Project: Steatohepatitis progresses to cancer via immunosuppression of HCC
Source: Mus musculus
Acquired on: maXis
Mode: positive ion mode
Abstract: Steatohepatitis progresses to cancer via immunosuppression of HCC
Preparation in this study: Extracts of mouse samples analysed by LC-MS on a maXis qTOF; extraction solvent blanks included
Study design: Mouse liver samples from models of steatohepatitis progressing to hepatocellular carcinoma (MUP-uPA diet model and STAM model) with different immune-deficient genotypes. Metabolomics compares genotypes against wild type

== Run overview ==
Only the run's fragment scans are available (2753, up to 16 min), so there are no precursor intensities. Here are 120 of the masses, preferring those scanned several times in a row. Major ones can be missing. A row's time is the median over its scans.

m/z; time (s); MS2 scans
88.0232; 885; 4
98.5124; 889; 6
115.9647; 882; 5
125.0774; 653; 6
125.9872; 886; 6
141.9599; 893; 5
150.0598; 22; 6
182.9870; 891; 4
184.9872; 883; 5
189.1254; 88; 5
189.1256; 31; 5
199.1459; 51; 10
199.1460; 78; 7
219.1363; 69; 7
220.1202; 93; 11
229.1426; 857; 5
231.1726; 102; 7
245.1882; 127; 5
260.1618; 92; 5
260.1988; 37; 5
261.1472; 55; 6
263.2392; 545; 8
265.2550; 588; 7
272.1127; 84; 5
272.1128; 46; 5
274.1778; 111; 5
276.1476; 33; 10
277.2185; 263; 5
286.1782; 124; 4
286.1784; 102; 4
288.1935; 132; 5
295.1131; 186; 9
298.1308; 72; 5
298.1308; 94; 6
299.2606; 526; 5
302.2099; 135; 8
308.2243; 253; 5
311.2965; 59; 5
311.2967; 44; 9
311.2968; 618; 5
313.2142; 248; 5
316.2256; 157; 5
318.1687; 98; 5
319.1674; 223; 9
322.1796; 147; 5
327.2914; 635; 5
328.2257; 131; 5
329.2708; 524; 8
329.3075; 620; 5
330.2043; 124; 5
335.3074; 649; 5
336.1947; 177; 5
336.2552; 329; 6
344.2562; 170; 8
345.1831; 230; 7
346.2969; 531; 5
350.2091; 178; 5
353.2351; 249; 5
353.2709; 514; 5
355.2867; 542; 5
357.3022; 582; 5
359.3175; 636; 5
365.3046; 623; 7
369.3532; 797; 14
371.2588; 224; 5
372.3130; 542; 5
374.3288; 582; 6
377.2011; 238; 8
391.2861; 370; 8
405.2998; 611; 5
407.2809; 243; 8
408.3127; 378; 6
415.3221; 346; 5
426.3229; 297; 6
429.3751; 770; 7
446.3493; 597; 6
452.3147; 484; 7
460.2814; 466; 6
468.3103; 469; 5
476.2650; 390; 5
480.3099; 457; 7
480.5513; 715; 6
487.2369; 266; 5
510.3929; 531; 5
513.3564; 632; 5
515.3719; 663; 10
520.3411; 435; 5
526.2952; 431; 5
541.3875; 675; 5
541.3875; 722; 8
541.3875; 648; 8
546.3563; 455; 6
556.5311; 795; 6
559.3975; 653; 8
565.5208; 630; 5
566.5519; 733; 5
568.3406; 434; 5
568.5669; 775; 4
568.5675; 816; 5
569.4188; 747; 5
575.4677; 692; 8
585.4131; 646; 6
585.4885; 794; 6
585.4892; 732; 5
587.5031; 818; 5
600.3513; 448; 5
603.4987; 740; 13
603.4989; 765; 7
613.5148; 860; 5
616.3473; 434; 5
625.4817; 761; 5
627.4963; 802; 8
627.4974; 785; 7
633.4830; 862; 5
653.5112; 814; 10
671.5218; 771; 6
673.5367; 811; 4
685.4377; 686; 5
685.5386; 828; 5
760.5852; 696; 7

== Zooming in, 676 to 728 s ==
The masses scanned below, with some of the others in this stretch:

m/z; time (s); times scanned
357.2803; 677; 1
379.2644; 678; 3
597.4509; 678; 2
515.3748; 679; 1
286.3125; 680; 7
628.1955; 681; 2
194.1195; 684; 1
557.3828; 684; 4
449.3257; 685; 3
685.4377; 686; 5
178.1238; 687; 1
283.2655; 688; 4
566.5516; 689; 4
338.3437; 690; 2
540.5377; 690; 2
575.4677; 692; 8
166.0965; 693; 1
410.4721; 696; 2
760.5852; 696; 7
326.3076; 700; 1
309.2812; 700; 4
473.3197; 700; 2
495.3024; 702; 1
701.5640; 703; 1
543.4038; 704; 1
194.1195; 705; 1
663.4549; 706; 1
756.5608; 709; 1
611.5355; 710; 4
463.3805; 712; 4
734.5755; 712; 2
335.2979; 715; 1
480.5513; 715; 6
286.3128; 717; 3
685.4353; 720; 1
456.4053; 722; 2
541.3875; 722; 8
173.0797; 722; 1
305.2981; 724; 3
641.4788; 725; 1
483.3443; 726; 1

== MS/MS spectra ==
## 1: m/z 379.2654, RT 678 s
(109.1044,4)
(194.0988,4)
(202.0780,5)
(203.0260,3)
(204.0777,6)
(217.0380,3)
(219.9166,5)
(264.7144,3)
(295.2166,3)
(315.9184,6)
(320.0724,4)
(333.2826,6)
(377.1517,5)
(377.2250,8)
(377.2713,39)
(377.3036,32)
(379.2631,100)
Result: The ion is C24H36NaO2+. This ion alone may not settle the call.

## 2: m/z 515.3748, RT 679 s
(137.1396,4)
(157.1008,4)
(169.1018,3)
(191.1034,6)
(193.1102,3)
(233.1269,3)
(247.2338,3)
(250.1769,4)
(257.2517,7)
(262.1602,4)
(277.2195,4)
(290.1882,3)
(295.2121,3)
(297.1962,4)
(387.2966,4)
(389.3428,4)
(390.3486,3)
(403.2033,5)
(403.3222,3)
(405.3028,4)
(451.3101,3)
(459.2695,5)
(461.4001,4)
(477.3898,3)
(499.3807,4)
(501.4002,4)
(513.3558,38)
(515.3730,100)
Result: Best ion formula, uncertain: C32H51O5+. This scan alone may not settle the call.

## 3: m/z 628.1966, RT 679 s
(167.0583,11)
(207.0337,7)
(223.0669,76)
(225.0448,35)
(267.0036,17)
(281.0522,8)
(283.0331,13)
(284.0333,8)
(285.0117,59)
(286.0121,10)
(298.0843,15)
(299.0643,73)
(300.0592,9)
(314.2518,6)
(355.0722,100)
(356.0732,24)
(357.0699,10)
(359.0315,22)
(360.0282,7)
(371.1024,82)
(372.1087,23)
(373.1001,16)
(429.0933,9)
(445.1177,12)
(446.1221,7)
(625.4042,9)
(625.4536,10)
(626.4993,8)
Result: Reads as siloxane background ion.

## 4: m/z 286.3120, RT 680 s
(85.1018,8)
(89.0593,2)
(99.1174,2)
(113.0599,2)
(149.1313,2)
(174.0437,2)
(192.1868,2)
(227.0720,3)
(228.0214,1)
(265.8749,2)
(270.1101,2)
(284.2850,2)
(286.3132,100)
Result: Best ion formula, uncertain: C18H40NO+. This scan alone may not settle the call.

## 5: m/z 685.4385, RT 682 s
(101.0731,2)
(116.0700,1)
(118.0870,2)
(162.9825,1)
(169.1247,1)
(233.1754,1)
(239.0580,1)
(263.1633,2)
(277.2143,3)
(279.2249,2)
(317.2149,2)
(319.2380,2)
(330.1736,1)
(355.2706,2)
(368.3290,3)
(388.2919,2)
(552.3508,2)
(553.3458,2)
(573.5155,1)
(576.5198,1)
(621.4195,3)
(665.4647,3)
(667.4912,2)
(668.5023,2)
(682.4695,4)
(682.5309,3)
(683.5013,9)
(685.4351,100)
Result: The ion is C42H63NaO4P+. This ion alone may not settle the call.

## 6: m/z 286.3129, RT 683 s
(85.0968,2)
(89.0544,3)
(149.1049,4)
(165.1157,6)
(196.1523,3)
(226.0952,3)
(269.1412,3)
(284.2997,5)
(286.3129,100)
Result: Best ion formula, uncertain: C18H40NO+. This scan alone may not settle the call.

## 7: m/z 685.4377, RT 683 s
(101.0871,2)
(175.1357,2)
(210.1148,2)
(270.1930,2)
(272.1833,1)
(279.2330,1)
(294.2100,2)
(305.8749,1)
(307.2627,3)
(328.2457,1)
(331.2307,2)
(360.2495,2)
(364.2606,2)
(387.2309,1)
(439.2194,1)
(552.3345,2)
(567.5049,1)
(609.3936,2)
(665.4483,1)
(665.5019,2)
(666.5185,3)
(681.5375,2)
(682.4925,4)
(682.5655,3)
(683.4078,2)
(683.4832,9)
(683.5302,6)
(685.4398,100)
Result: The ion is C42H63NaO4P+. This ion alone may not settle the call.

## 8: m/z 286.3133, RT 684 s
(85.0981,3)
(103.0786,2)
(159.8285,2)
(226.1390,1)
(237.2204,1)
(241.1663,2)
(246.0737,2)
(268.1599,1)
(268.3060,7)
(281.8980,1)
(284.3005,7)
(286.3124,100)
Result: Best ion formula, uncertain: C18H40NO+. This scan alone may not settle the call.

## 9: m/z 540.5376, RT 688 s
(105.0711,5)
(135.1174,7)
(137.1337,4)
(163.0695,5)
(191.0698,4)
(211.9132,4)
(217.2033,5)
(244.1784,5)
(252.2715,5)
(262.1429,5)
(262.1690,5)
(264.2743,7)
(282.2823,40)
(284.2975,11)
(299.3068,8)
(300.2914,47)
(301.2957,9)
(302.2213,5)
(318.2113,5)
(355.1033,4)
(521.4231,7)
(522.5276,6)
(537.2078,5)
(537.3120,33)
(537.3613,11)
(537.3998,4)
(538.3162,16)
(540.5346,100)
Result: Best ion formula, uncertain: C34H70NO3+.

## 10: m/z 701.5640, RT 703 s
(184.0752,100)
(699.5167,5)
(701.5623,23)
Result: sphingomyelin; SM 34:2;O2; C39H77N2O6P; [M+H]+. Only the total of carbons and double bonds is known.

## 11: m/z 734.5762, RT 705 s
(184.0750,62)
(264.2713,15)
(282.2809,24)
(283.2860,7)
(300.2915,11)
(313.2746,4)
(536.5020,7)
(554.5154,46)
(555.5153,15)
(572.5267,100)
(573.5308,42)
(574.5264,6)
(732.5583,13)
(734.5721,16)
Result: Level 3: PC 32:0 | C40H80NO8P | [M+H]+.
Assigned peaks: m/z 264.2713 C18H34N+ | m/z 282.2809 C18H36NO+ | m/z 300.2915 C18H38NO2+ | m/z 313.2746 C19H37O3+ | m/z 554.5154 C34H68NO4+ loss of C6H13O4P | m/z 555.5153 C38H67O2+ | m/z 572.5267 C34H70NO5+ loss of C6H11O3P | m/z 574.5264 C37H68NO3+ | m/z 734.5721 C40H81NO8P+ precursor

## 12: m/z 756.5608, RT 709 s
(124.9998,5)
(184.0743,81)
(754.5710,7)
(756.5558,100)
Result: Elutes with scan 11, and together they fit one molecule, C40H80NO8P, as [M+H]+ there and [M+Na]+ here. Going by this scan only: PC 34:3, C42H78NO8P, [M+H]+; phosphatidylcholine by its class-specific fragments. Only the total of carbons and double bonds is known.
Assigned peaks: m/z 124.9998 C2H6O4P+ | m/z 184.0743 C5H15NO4P+ | m/z 756.5558 C42H79NO8P+ precursor

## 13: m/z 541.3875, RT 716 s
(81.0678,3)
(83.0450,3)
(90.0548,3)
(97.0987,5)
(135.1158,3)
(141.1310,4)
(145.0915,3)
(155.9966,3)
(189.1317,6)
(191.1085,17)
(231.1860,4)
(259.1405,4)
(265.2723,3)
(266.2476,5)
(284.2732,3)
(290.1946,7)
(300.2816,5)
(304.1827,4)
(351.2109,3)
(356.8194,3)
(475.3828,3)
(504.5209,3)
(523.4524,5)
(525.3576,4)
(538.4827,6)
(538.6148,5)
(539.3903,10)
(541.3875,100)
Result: Best ion formula, uncertain: C34H53O5+. This scan alone may not settle the call.

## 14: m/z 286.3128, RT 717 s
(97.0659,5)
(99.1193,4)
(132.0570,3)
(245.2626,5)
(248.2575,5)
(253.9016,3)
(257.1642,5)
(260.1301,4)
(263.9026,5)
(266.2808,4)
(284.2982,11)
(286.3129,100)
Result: Best ion formula, uncertain: C18H40NO+. This scan alone may not settle the call.

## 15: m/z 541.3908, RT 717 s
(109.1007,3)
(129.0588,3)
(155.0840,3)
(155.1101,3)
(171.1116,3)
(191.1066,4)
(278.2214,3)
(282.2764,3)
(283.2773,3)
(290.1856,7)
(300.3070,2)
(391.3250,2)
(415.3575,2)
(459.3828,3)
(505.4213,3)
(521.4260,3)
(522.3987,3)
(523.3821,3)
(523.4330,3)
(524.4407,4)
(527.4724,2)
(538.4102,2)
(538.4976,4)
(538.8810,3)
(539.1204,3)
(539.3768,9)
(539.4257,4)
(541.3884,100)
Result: Best ion formula, uncertain: C34H53O5+. This scan alone may not settle the call.

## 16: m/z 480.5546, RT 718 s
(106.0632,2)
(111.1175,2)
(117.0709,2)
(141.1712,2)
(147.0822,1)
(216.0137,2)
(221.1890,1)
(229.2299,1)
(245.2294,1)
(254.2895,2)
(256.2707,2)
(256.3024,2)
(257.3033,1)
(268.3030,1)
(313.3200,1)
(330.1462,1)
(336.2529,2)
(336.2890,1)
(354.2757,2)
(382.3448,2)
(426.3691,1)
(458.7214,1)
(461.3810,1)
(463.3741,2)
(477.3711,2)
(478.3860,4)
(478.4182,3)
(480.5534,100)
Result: Fragments with one fitting formula: 117.0709 C9H9+, 111.1175 C8H15+.

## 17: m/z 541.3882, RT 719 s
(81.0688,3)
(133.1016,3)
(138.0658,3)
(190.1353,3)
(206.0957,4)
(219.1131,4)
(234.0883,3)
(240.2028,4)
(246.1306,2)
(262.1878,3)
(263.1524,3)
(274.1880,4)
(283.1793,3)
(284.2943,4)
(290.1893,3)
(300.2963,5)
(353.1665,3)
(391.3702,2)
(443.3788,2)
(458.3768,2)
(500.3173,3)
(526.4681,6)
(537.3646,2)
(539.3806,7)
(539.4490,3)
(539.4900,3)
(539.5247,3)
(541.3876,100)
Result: Best ion formula, uncertain: C34H53O5+. This scan alone may not settle the call.

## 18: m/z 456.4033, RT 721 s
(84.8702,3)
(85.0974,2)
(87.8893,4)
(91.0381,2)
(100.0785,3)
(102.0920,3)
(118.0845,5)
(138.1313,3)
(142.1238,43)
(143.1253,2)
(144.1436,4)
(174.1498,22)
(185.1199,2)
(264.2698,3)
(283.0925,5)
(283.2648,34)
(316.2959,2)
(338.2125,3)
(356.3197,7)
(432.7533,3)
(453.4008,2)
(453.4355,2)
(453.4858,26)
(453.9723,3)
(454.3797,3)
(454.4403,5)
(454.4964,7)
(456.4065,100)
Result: Best ion formula, uncertain: C27H54NO4+. This scan alone may not settle the call.
Assigned peaks: m/z 91.0381 C3H7O3+ | m/z 102.0920 C5H12NO+ | m/z 142.1238 C8H16NO+ | m/z 174.1498 C9H20NO2+ | m/z 185.1199 C10H17O3+ | m/z 264.2698 C18H34N+ loss of C9H20O4 | m/z 283.2648 C18H35O2+ loss of C9H19NO2 | m/z 356.3197 C21H42NO3+ loss of C6H12O | m/z 456.4065 C27H54NO4+ precursor

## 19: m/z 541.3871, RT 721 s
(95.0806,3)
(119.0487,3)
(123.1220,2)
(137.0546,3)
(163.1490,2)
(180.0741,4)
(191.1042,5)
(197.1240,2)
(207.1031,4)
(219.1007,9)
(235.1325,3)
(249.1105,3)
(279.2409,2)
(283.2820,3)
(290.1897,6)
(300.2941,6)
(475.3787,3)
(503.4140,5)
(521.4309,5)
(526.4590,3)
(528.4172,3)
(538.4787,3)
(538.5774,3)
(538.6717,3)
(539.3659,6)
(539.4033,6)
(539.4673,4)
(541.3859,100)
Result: Best ion formula, uncertain: C34H53O5+. This scan alone may not settle the call.

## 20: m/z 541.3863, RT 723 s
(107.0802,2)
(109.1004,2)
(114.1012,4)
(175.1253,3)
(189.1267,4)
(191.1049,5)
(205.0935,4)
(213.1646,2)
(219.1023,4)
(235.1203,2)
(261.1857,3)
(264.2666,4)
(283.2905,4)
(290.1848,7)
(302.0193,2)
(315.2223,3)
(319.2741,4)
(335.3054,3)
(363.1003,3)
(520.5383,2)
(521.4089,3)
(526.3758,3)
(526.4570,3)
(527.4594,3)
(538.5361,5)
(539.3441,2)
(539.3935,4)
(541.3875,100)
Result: Best ion formula, uncertain: C34H53O5+. This scan alone may not settle the call.

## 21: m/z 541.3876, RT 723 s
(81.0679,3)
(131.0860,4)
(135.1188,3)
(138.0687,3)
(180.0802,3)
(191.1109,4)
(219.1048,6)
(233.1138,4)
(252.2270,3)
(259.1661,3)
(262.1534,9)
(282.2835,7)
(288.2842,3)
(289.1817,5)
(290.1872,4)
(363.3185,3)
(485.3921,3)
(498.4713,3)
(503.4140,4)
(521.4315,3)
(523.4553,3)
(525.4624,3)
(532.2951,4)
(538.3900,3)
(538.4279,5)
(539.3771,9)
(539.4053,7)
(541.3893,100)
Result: Best ion formula, uncertain: C34H53O5+. This scan alone may not settle the call.

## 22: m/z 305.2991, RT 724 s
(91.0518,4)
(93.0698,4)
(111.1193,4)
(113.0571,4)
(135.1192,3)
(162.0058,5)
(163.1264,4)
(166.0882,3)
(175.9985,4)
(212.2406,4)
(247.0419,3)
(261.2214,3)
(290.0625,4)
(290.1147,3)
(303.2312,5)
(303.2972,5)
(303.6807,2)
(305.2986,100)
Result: Best ion formula, uncertain: C20H37N2+. This scan alone may not settle the call.

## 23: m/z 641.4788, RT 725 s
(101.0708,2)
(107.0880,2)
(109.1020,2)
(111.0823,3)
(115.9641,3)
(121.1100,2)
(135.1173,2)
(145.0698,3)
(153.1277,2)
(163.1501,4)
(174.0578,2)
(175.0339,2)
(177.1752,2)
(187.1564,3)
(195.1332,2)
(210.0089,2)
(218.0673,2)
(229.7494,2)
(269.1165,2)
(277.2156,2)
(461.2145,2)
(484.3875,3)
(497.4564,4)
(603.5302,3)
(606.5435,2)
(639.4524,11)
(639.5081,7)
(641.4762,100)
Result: Best ion formula, uncertain: C40H65O6+. This scan alone may not settle the call.

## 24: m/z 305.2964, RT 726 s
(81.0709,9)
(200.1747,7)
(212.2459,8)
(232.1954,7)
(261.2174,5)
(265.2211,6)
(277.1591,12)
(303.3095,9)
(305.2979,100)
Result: Best ion formula, uncertain: C20H37N2+. This scan alone may not settle the call.

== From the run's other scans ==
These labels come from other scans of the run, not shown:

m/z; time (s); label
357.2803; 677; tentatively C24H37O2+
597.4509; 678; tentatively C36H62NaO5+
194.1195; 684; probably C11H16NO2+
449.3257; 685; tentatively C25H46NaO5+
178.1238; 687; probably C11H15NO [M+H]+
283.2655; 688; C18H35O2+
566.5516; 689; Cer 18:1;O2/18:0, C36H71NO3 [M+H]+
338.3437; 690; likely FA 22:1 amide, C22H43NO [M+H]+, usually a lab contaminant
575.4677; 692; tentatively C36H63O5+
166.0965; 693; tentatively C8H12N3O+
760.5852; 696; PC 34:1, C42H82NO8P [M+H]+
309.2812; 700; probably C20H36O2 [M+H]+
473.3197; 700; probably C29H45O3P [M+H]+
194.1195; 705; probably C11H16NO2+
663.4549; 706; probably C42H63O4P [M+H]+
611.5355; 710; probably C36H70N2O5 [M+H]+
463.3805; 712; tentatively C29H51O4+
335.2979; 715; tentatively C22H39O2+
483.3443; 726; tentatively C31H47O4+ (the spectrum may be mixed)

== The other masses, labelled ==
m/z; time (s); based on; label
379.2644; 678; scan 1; probably C24H36NaO2+
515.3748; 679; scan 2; tentatively C32H51O5+
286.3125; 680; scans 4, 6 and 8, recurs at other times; tentatively C18H40NO+ (perhaps background, or a peak's tail)
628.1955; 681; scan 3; probably a siloxane background ion
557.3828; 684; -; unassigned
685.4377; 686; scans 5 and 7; probably C42H63NaO4P+
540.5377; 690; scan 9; tentatively C34H70NO3+
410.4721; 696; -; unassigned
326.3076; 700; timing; probably [M+NH4]+ of the molecule that gives 309.2812 (C20H36O2)
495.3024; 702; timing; probably [M+Na]+ of the molecule that gives 473.3197 (C29H45O3P)
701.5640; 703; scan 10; SM 34:2;O2, C39H77N2O6P [M+H]+
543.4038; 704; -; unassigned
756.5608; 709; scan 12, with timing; PC 34:3, C42H78NO8P [M+H]+, though it may just be [M+Na]+ of the molecule that gives 734.5755 (PC 32:0)
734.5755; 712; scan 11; PC 32:0, C40H80NO8P [M+H]+
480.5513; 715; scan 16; unassigned
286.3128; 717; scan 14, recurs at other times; tentatively C18H40NO+ (perhaps background, or a peak's tail)
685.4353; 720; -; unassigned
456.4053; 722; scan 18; tentatively C27H54NO4+
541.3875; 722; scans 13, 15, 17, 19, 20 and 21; tentatively C34H53O5+
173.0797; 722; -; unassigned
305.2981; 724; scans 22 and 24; tentatively C20H37N2+
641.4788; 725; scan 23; tentatively C40H65O6+

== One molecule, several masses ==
- At 700 s, 2 masses probably come from one molecule, C20H36O2: 309.2812 [M+H]+ and 326.3076 [M+NH4]+.
- At 700 s, 2 masses probably come from one molecule, C29H45O3P: 473.3197 [M+H]+ and 495.3024 [M+Na]+.